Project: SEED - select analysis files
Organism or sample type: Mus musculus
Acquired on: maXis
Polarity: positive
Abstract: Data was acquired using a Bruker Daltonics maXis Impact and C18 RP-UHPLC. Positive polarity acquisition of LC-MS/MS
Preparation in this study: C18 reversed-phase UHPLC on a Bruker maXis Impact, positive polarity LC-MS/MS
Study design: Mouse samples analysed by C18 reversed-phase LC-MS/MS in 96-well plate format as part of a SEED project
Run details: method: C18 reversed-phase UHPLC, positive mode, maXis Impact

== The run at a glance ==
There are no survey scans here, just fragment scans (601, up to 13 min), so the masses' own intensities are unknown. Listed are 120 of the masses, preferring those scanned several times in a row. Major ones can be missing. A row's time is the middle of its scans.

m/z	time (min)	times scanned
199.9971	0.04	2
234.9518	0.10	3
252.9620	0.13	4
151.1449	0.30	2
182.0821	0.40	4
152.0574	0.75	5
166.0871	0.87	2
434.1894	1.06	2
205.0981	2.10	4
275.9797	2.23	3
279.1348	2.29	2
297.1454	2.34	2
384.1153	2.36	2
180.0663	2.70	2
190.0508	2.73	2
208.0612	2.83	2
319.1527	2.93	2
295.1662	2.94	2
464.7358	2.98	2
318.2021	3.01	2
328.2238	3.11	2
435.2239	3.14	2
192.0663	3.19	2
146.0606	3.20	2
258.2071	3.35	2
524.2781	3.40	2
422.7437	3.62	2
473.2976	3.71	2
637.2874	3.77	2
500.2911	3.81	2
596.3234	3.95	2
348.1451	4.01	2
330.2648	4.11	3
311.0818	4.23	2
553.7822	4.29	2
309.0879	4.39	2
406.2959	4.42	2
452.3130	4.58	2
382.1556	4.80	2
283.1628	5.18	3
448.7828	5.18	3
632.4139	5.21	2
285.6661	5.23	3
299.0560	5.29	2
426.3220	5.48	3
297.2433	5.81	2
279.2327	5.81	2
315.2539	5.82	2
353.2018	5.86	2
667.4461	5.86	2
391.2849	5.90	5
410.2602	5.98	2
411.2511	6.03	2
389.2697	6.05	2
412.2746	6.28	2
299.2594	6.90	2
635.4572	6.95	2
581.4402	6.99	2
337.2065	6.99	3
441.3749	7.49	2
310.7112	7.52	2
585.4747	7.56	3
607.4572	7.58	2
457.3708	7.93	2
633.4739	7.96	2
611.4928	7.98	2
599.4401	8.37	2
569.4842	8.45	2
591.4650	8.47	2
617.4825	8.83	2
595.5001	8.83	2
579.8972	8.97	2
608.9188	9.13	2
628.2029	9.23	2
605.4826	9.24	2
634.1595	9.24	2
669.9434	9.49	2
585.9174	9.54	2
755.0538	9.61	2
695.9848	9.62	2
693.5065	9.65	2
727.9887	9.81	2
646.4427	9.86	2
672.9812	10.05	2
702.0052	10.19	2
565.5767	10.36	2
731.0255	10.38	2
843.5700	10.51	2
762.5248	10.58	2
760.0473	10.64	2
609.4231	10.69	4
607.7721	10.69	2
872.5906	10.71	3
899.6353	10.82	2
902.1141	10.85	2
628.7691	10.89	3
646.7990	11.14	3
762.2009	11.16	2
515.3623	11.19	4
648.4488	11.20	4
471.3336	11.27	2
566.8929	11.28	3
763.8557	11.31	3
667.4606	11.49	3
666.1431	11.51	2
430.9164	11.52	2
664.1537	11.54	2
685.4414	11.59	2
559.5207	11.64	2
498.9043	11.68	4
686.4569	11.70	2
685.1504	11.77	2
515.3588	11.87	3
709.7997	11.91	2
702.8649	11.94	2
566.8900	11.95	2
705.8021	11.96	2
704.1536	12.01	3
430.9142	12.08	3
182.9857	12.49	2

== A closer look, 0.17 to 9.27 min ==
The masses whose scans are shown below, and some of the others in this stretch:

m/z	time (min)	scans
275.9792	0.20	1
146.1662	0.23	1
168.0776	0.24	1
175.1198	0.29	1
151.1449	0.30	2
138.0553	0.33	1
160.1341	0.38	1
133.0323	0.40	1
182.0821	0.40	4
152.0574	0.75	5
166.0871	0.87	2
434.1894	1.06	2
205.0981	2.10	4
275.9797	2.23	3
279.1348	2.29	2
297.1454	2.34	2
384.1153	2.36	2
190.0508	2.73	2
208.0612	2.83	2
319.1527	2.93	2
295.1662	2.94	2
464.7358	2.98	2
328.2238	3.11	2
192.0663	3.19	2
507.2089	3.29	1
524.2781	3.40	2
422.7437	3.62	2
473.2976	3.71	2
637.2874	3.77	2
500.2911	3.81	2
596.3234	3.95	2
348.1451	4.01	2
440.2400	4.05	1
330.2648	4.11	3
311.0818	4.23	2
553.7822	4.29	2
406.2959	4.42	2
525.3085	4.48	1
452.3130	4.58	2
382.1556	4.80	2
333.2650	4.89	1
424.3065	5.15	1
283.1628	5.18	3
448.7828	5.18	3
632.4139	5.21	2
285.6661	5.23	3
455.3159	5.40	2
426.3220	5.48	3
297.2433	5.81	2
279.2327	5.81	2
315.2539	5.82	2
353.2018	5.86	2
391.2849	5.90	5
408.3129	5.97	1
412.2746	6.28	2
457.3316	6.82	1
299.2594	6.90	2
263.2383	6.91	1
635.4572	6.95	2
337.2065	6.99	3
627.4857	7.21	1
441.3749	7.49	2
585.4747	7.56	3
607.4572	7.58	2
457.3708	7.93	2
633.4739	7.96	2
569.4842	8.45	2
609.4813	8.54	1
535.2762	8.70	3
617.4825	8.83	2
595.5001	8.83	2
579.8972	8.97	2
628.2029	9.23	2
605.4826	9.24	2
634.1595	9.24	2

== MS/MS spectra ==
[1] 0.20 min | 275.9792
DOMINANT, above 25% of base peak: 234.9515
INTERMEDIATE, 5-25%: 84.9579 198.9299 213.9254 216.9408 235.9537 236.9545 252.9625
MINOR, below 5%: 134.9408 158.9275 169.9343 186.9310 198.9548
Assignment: Likely inorganic or metal-containing ion. Estimated probability 0.80.

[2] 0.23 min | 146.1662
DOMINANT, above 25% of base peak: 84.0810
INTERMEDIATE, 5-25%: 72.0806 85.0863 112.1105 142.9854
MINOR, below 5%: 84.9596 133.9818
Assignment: Likely spermidine, NCCCCNCCCN (C7H19N3, [M+H]+). Much of the strong signal is not assigned to this ion.

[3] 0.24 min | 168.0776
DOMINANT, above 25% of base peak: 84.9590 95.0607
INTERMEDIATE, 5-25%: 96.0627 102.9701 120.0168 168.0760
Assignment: Likely Spinacine, O=C(O)C1Cc2[nH]cnc2CN1 (C7H9N3O2, [M+H]+). A better scan would help confirm this. Estimated probability 0.86.
Annotated peaks:
- 95.0607: C5H7N2+ (C2H3NO2 lost)
- 168.0760: precursor
Possible structures for C7H9N3O2 [M+H]+ (probability):
- Spinacine, O=C(O)C1Cc2[nH]cnc2CN1 (86%)
- not listed (14%)

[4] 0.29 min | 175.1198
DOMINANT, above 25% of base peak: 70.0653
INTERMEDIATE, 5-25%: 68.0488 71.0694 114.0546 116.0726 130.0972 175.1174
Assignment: Likely Arginine, NC(N)=NCCCC(N)C(=O)O (C6H14N4O2, [M+H]+). Estimated probability 0.84. Likely class: Carboxylic acids and derivatives.
Annotated peaks:
- 68.0488: C4H6N+ (C2H9N3O2 lost)
- 70.0653: C4H8N+ (C2H7N3O2 lost)
- 114.0546: C5H8NO2+ (CH7N3 lost)
- 130.0972: C5H12N3O+ (CH3NO lost)
Possible structures for C6H14N4O2 [M+H]+ (probability):
- Arginine, NC(N)=NCCCC(N)C(=O)O (84%)
- not listed (16%)

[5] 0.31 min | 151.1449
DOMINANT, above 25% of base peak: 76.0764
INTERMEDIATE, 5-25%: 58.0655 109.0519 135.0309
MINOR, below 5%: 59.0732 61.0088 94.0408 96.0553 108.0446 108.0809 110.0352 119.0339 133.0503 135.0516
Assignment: Ion formula probably C6H19N2O2+. This spectrum alone may not be enough to confirm it. Estimated probability 0.77.
Annotated peaks:
- 58.0655: C3H8N+
- 76.0764: C3H10NO+ (C3H9NO lost)

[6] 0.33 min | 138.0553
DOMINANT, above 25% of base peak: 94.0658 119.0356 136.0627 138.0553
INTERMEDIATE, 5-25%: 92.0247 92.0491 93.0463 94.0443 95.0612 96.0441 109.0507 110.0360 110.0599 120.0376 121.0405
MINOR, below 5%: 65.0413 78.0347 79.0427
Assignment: Ion formula C7H8NO2+; adduct and structure open.

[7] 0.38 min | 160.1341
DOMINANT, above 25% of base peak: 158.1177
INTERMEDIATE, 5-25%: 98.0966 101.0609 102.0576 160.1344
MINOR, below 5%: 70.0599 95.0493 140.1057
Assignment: Ion formula C8H18NO2+; adduct and structure open.

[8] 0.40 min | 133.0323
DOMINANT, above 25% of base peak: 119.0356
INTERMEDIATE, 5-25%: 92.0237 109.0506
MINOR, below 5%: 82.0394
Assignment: Ion formula probably C5H9O2S+. Another ion of the same compound would help confirm this. Much of the strong signal is not assigned to this ion.

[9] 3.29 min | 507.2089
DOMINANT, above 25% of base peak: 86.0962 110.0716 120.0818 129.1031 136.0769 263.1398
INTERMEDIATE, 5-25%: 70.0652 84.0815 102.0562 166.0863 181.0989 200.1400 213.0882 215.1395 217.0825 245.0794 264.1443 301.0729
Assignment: Ion formula probably C23H31N4O9+. Estimated probability 0.56.
Annotated peaks:
- 70.0652: C4H8N+
- 84.0815: C5H10N+
- 86.0962: C5H12N+
- 102.0562: C4H8NO2+
- 110.0716: C5H8N3+
- 120.0818: C8H10N+
- 129.1031: C6H13N2O+
- 136.0769: C8H10NO+
- 166.0863: C9H12NO2+
- 181.0989: C9H13N2O2+
- 200.1400: C9H18N3O2+
- 213.0882: C9H13N2O4+
- 215.1395: C10H19N2O3+
- 217.0825: C8H13N2O5+
- 245.0794: C9H13N2O6+
- 263.1398: C14H19N2O3+
- 301.0729: C16H13O6+

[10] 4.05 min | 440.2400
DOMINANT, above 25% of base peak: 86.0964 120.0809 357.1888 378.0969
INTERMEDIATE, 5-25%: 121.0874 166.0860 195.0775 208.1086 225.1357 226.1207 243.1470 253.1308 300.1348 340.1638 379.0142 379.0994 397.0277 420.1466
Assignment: Small ions: 120.0809 C8H10N+, 86.0964 C5H12N+. Often a marker: 120.0809 (phenylalanine immonium), 86.0964 (leucine or isoleucine immonium); isomers are possible.

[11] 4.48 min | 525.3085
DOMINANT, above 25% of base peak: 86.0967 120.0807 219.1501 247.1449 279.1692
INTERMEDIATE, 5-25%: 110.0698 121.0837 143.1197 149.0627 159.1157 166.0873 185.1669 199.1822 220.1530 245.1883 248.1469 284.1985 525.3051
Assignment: Ion C29H41N4O5+, likely [M+H]+ of C29H40N4O5; structure open. Estimated probability 0.96.
Annotated peaks:
- 86.0967: C5H12N+
- 120.0807: C8H10N+
- 143.1197: C7H15N2O+
- 166.0873: C9H12NO2+
- 185.1669: C10H21N2O+
- 199.1822: C11H23N2O+
- 219.1501: C13H19N2O+
- 245.1883: C12H25N2O3+
- 247.1449: C14H19N2O2+
- 284.1985: C14H26N3O3+
- 525.3051: precursor
Possible structures for C29H40N4O5 [M+H]+ (probability):
- CC(C)CC(NC(=O)C(NC(=O)C(N)Cc1ccccc1)C(C)C)C(=O)NC(Cc1ccccc1)C(=O)O (in silico) (18%)
- CCC(C)C(NC(=O)C(NC(=O)C(N)Cc1ccccc1)C(C)C)C(=O)NC(Cc1ccccc1)C(=O)O (in silico) (5%)
- not listed (77%)

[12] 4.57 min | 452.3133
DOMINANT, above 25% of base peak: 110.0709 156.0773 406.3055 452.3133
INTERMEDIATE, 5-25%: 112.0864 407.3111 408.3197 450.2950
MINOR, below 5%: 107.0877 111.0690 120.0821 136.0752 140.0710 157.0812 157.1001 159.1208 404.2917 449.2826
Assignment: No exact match. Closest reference: *NC(Cc1ncc[nH]1)C(=O)O with * = one 18:2 acyl chain ([M+H]+ 418.3064), shifted by +34.0055 (+H2O2). Formula C24H41N3O5, [M+H]+. The link is tentative.
Annotated peaks:
- 110.0709: C5H8N3+
- 112.0864: C5H10N3+
- 156.0773: C6H10N3O2+
- 406.3055: C23H40N3O3+ (CH2O2 lost)
- 452.3133: precursor

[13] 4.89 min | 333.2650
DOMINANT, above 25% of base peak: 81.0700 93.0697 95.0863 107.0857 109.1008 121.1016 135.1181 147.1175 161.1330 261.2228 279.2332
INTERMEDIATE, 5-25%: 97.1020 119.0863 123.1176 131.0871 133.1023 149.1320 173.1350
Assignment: Ion C18H37O5+, likely [M+H]+ of C18H36O5; structure open. Estimated probability 0.97. Likely class: Fatty Acyls.
Annotated peaks:
- 81.0700: C6H9+
- 93.0697: C7H9+
- 95.0863: C7H11+
- 97.1020: C7H13+
- 107.0857: C8H11+
- 109.1008: C8H13+
- 119.0863: C9H11+
- 121.1016: C9H13+
- 123.1176: C9H15+
- 131.0871: C10H11+
- 133.1023: C10H13+
- 135.1181: C10H15+
- 147.1175: C11H15+
- 149.1320: C11H17+
- 161.1330: C12H17+
- 261.2228: C18H29O+
- 279.2332: C18H31O2+ (3 H2O lost)

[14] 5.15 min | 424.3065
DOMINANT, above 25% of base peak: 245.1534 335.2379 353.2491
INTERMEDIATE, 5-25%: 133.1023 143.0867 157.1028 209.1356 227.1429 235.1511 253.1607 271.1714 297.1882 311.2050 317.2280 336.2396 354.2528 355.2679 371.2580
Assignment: [M+NH4]+ of C24H38O5; a weak lead is 3-alpha-7-beta-12-keto, CC(CCC(=O)O)C1CCC2C3C(O)CC4CC(O)CCC4(C)C3CC(=O)C12C or something close to it. Estimated probability 0.55. Likely class: Steroids and steroid derivatives. Another ion of the same compound would help confirm this.
Annotated peaks:
- 133.1023: C10H13+
- 143.0867: C11H11+
- 157.1028: C12H13+
- 227.1429: C16H19O+
- 335.2379: C24H31O+
- 353.2491: C24H33O2+
- 371.2580: C24H35O3+ (2 H2O + NH3 lost)

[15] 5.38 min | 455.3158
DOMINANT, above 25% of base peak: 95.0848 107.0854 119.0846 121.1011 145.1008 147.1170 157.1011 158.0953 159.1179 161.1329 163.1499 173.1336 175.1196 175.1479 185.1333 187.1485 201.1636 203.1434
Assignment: Ion formula C29H43O4+; adduct and structure open. Estimated probability 0.99.
Annotated peaks:
- 95.0848: C7H11+
- 107.0854: C8H11+
- 119.0846: C9H11+
- 121.1011: C9H13+
- 145.1008: C11H13+
- 147.1170: C11H15+
- 157.1011: C12H13+
- 159.1179: C12H15+
- 161.1329: C12H17+
- 163.1499: C12H19+
- 173.1336: C13H17+
- 175.1479: C13H19+
- 185.1333: C14H17+
- 187.1485: C14H19+
- 201.1636: C15H21+
- 203.1434: C14H19O+

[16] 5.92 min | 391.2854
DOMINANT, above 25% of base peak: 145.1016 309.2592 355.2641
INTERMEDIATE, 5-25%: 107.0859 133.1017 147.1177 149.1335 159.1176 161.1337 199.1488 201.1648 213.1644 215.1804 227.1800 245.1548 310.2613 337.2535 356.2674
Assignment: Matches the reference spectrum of 12-Ketolithocholic acid. Formula C24H38O4, ion [M+H]+, structure CC(CCC(=O)O)C1CCC2C3CCC4CC(O)CCC4(C)C3CC(=O)C12C. Regioisomers cannot be ruled out by MS2. (Lipids and lipid-like molecules / Steroids and steroid derivatives).
Annotated peaks:
- 107.0859: C8H11+
- 133.1017: C10H13+
- 145.1016: C11H13+
- 147.1177: C11H15+
- 149.1335: C11H17+
- 159.1176: C12H15+
- 161.1337: C12H17+
- 199.1488: C15H19+ (C9H20O4 lost)
- 201.1648: C15H21+ (C9H18O4 lost)
- 213.1644: C16H21+ (C8H18O4 lost)
- 215.1804: C16H23+ (C8H16O4 lost)
- 227.1800: C17H23+ (C7H16O4 lost)
- 245.1548: C16H21O2+ (C8H18O2 lost)
- 309.2592: C23H33+
- 337.2535: C24H33O+ (3 H2O lost)
- 355.2641: C24H35O2+ (2 H2O lost)

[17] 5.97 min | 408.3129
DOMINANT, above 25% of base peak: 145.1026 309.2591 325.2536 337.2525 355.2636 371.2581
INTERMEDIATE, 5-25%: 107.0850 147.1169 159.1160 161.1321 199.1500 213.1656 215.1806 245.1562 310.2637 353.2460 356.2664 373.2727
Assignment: Appears at about the same time as scan 16, and the two masses fit one molecule, C24H38O4, as [M+H]+ there and [M+NH4]+ here. [M+NH4]+ of C24H38O4; probably 12-Ketolithocholic acid, CC(CCC(=O)O)C1CCC2C3CCC4CC(O)CCC4(C)C3CC(=O)C12C or a near isomer. Estimated probability 0.86. Likely class: Steroids and steroid derivatives.
Annotated peaks:
- 107.0850: C8H11+
- 145.1026: C11H13+
- 147.1169: C11H15+
- 161.1321: C12H17+
- 199.1500: C15H19+
- 213.1656: C16H21+
- 215.1806: C16H23+ (C8H19NO4 lost)
- 309.2591: C23H33+
- 325.2536: C23H33O+
- 337.2525: C24H33O+
- 355.2636: C24H35O2+ (2 H2O + NH3 lost)
- 373.2727: C24H37O3+ (H2O + NH3 lost)
Possible structures for C24H38O4 [M+NH4]+ (probability):
- 12-Ketolithocholic acid, CC(CCC(=O)O)C1CCC2C3CCC4CC(O)CCC4(C)C3CC(=O)C12C (39%)
- 7alpha-hydroxy-3-oxo-5beta-cholan-24-oate, CC(CCC(=O)O)C1CCC2C3C(O)CC4CC(=O)CCC4(C)C3CCC12C (8%)
- 7beta-Hydroxy-12-oxo-5beta-cholan-24-oic Acid, CC(CCC(=O)O)C1CCC2C3C(O)CC4CCCCC4(C)C3CC(=O)C12C (5%)
- CC(CCC(=O)O)C1CCC2C3CC(=O)C4CC(O)CCC4(C)C3CCC12C (3%)
- not listed (45%)

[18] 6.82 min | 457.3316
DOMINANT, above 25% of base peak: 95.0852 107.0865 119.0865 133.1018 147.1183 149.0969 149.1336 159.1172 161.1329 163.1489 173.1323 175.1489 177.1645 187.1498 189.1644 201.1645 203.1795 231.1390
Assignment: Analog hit: Betulonic acid | C=C(C)C1CCC2(C(=O)O)CCC3(C)C(CCC4C5(C)CCC(=O)C(C)(C)C5CCC43C)C12 | [M+H]+ | delta +1.9793 | +O -CH2. So [M+H]+ of C29H44O4. The link is tentative.
Annotated peaks:
- 95.0852: C7H11+
- 107.0865: C8H11+
- 119.0865: C9H11+
- 133.1018: C10H13+
- 147.1183: C11H15+
- 149.0969: C10H13O+
- 149.1336: C11H17+
- 159.1172: C12H15+
- 161.1329: C12H17+
- 163.1489: C12H19+
- 173.1323: C13H17+
- 175.1489: C13H19+
- 177.1645: C13H21+
- 187.1498: C14H19+
- 189.1644: C14H21+
- 201.1645: C15H21+
- 203.1795: C15H23+

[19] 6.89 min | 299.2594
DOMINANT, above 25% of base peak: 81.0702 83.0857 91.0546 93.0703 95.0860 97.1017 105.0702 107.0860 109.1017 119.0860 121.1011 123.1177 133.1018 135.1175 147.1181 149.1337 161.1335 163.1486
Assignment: Ion formula C18H35O3+; adduct and structure open. Estimated probability 1.00. Likely class: Fatty Acyls.
Annotated peaks:
- 81.0702: C6H9+
- 83.0857: C6H11+
- 91.0546: C7H7+
- 93.0703: C7H9+
- 95.0860: C7H11+
- 97.1017: C7H13+
- 105.0702: C8H9+
- 107.0860: C8H11+
- 109.1017: C8H13+ (C10H22O3 lost)
- 119.0860: C9H11+
- 121.1011: C9H13+
- 123.1177: C9H15+ (C9H20O3 lost)
- 133.1018: C10H13+
- 135.1175: C10H15+
- 147.1181: C11H15+
- 149.1337: C11H17+
- 161.1335: C12H17+
- 163.1486: C12H19+

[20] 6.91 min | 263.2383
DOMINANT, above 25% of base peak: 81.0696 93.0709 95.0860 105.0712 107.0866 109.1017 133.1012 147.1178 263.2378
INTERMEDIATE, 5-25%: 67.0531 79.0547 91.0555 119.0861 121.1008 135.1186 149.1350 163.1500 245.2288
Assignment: Ion formula C18H31O+; adduct and structure open. Estimated probability 1.00.
Annotated peaks:
- 67.0531: C5H7+ (C13H24O lost)
- 79.0547: C6H7+ (C12H24O lost)
- 81.0696: C6H9+ (C12H22O lost)
- 91.0555: C7H7+ (C11H24O lost)
- 93.0709: C7H9+ (C11H22O lost)
- 95.0860: C7H11+ (C11H20O lost)
- 105.0712: C8H9+ (C10H22O lost)
- 107.0866: C8H11+ (C10H20O lost)
- 109.1017: C8H13+ (C10H18O lost)
- 119.0861: C9H11+ (C9H20O lost)
- 121.1008: C9H13+ (C9H18O lost)
- 133.1012: C10H13+ (C8H18O lost)
- 135.1186: C10H15+ (C8H16O lost)
- 147.1178: C11H15+ (C7H16O lost)
- 163.1500: C12H19+ (C6H12O lost)
- 245.2288: C18H29+ (H2O lost)
- 263.2378: precursor

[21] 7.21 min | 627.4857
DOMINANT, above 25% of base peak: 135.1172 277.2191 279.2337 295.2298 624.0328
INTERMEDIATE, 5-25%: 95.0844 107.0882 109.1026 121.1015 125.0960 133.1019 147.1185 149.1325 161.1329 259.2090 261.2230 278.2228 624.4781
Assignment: Ion C36H67O8+, likely [M+H]+ of C36H66O8; structure open. Estimated probability 0.74.
Annotated peaks:
- 109.1026: C8H13+
- 121.1015: C9H13+
- 125.0960: C8H13O+
- 133.1019: C10H13+
- 135.1172: C10H15+
- 147.1185: C11H15+
- 149.1325: C11H17+
- 161.1329: C12H17+
- 261.2230: C18H29O+
- 277.2191: C18H29O2+
- 279.2337: C18H31O2+
- 295.2298: C18H31O3+

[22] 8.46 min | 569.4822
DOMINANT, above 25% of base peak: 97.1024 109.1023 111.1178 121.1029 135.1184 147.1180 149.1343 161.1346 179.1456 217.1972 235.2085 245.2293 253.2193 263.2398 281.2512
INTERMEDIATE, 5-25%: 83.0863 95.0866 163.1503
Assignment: Small ions: 149.1343 C11H17+, 147.1180 C11H15+, 135.1184 C10H15+, 121.1029 C9H13+, 111.1178 C8H15+, 109.1023 C8H13+, 97.1024 C7H13+, 95.0866 C7H11+, 83.0863 C6H11+.

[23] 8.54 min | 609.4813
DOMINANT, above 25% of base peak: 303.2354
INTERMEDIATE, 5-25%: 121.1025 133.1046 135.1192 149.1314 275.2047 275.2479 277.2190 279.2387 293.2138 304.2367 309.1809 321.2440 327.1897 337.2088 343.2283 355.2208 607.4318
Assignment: Small ions: 121.1025 C9H13+.

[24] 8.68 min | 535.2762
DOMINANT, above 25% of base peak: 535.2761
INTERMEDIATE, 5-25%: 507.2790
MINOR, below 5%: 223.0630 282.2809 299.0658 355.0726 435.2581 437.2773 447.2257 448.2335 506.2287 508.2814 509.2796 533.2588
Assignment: Likely siloxane background ion. A better scan would help confirm this. Estimated probability 0.90.

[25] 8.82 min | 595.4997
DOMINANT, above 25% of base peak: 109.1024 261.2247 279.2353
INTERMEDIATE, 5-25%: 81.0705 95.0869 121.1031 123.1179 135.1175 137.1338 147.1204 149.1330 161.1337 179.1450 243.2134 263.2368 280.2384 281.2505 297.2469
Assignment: Ion C36H67O6+, likely [M+H]+ of C36H66O6; structure open.

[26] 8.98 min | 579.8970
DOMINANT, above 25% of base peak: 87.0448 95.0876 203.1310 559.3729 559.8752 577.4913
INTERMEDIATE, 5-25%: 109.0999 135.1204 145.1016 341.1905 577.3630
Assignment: Small ions: 145.1016 C11H13+, 87.0448 C4H7O2+.

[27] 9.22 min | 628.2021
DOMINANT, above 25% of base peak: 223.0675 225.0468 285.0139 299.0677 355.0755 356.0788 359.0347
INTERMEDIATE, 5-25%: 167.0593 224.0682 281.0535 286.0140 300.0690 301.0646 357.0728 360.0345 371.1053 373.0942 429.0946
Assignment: Likely siloxane background ion. A better scan would help confirm this. Estimated probability 0.91.

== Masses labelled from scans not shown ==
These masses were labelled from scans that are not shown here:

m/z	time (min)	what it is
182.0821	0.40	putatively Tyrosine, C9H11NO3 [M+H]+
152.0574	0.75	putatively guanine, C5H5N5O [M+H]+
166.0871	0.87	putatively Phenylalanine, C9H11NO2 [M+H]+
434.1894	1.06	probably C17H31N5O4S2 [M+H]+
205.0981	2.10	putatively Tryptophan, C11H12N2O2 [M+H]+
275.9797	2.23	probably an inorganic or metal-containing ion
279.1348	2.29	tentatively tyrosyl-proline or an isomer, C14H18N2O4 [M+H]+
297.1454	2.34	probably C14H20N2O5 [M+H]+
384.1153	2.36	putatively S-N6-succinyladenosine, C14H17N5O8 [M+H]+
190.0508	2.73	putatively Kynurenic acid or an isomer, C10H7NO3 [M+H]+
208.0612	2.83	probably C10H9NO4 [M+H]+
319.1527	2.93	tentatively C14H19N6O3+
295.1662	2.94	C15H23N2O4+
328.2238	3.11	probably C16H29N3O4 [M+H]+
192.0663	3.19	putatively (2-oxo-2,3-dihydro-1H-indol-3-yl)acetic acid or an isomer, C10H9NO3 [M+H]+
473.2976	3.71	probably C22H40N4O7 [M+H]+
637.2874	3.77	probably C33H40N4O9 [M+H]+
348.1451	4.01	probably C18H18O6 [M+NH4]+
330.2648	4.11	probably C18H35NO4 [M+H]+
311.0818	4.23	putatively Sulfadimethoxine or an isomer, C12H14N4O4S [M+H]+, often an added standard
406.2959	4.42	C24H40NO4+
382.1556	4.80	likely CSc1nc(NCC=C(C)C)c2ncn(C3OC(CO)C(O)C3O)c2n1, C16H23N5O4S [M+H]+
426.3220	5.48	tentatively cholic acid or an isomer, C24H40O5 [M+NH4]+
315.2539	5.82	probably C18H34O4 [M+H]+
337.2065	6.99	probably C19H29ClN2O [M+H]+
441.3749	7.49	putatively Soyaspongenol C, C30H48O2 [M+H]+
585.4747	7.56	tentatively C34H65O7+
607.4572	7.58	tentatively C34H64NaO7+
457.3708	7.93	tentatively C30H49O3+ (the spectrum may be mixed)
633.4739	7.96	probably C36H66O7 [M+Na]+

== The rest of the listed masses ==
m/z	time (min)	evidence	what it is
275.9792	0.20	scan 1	probably an inorganic or metal-containing ion
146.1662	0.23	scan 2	likely spermidine, C7H19N3 [M+H]+ (the spectrum may be mixed)
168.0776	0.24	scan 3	likely Spinacine, C7H9N3O2 [M+H]+
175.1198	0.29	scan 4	likely Arginine, C6H14N4O2 [M+H]+
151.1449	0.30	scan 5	tentatively C6H19N2O2+
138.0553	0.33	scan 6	probably C7H8NO2+
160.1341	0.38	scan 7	probably C8H18NO2+
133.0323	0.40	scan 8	tentatively C5H9O2S+ (the spectrum may be mixed)
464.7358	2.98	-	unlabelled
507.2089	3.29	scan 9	tentatively C23H31N4O9+
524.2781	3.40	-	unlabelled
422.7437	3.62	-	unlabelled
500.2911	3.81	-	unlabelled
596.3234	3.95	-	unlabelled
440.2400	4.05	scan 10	unlabelled
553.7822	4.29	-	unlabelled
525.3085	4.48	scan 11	probably C29H40N4O5 [M+H]+
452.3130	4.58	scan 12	probably C24H41N3O5 [M+H]+
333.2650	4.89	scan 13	probably C18H36O5 [M+H]+
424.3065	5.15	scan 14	tentatively 3-alpha-7-beta-12-keto or an isomer, C24H38O5 [M+NH4]+
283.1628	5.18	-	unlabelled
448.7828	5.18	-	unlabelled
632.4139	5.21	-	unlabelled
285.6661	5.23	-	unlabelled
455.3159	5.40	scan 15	C29H43O4+
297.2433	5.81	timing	probably [M+H-H2O]+ of the molecule that gives 315.2539 (C18H34O4)
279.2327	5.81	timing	probably [M+H-2H2O]+ of the molecule that gives 315.2539 (C18H34O4)
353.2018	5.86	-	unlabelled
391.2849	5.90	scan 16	putatively 12-Ketolithocholic acid, C24H38O4 [M+H]+
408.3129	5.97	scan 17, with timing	probably [M+NH4]+ of the molecule that gives 391.2849 (putatively 12-Ketolithocholic acid)
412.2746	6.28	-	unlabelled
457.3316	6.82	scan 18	probably C29H44O4 [M+H]+
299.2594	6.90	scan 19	C18H35O3+
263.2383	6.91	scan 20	C18H31O+
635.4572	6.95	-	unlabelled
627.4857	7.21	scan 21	probably C36H66O8 [M+H]+
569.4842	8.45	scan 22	unlabelled
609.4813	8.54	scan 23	unlabelled
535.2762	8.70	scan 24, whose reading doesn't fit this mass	unlabelled
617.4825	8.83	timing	probably [M+Na]+ of the molecule that gives 595.5001 (C36H66O6)
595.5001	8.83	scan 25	probably C36H66O6 [M+H]+
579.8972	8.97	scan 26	unlabelled
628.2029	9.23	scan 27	probably a siloxane background ion
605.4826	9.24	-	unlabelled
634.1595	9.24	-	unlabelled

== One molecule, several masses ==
- At 5.82 min, 3 masses probably come from one molecule, C18H34O4: 315.2539 [M+H]+, 297.2433 [M+H-H2O]+ and 279.2327 [M+H-2H2O]+.
- At 5.90 min, 2 masses probably come from one molecule, putatively 12-Ketolithocholic acid (C24H38O4): 391.2849 [M+H]+ and 408.3129 [M+NH4]+.
- At 8.83 min, 2 masses probably come from one molecule, C36H66O6: 595.5001 [M+H]+ and 617.4825 [M+Na]+.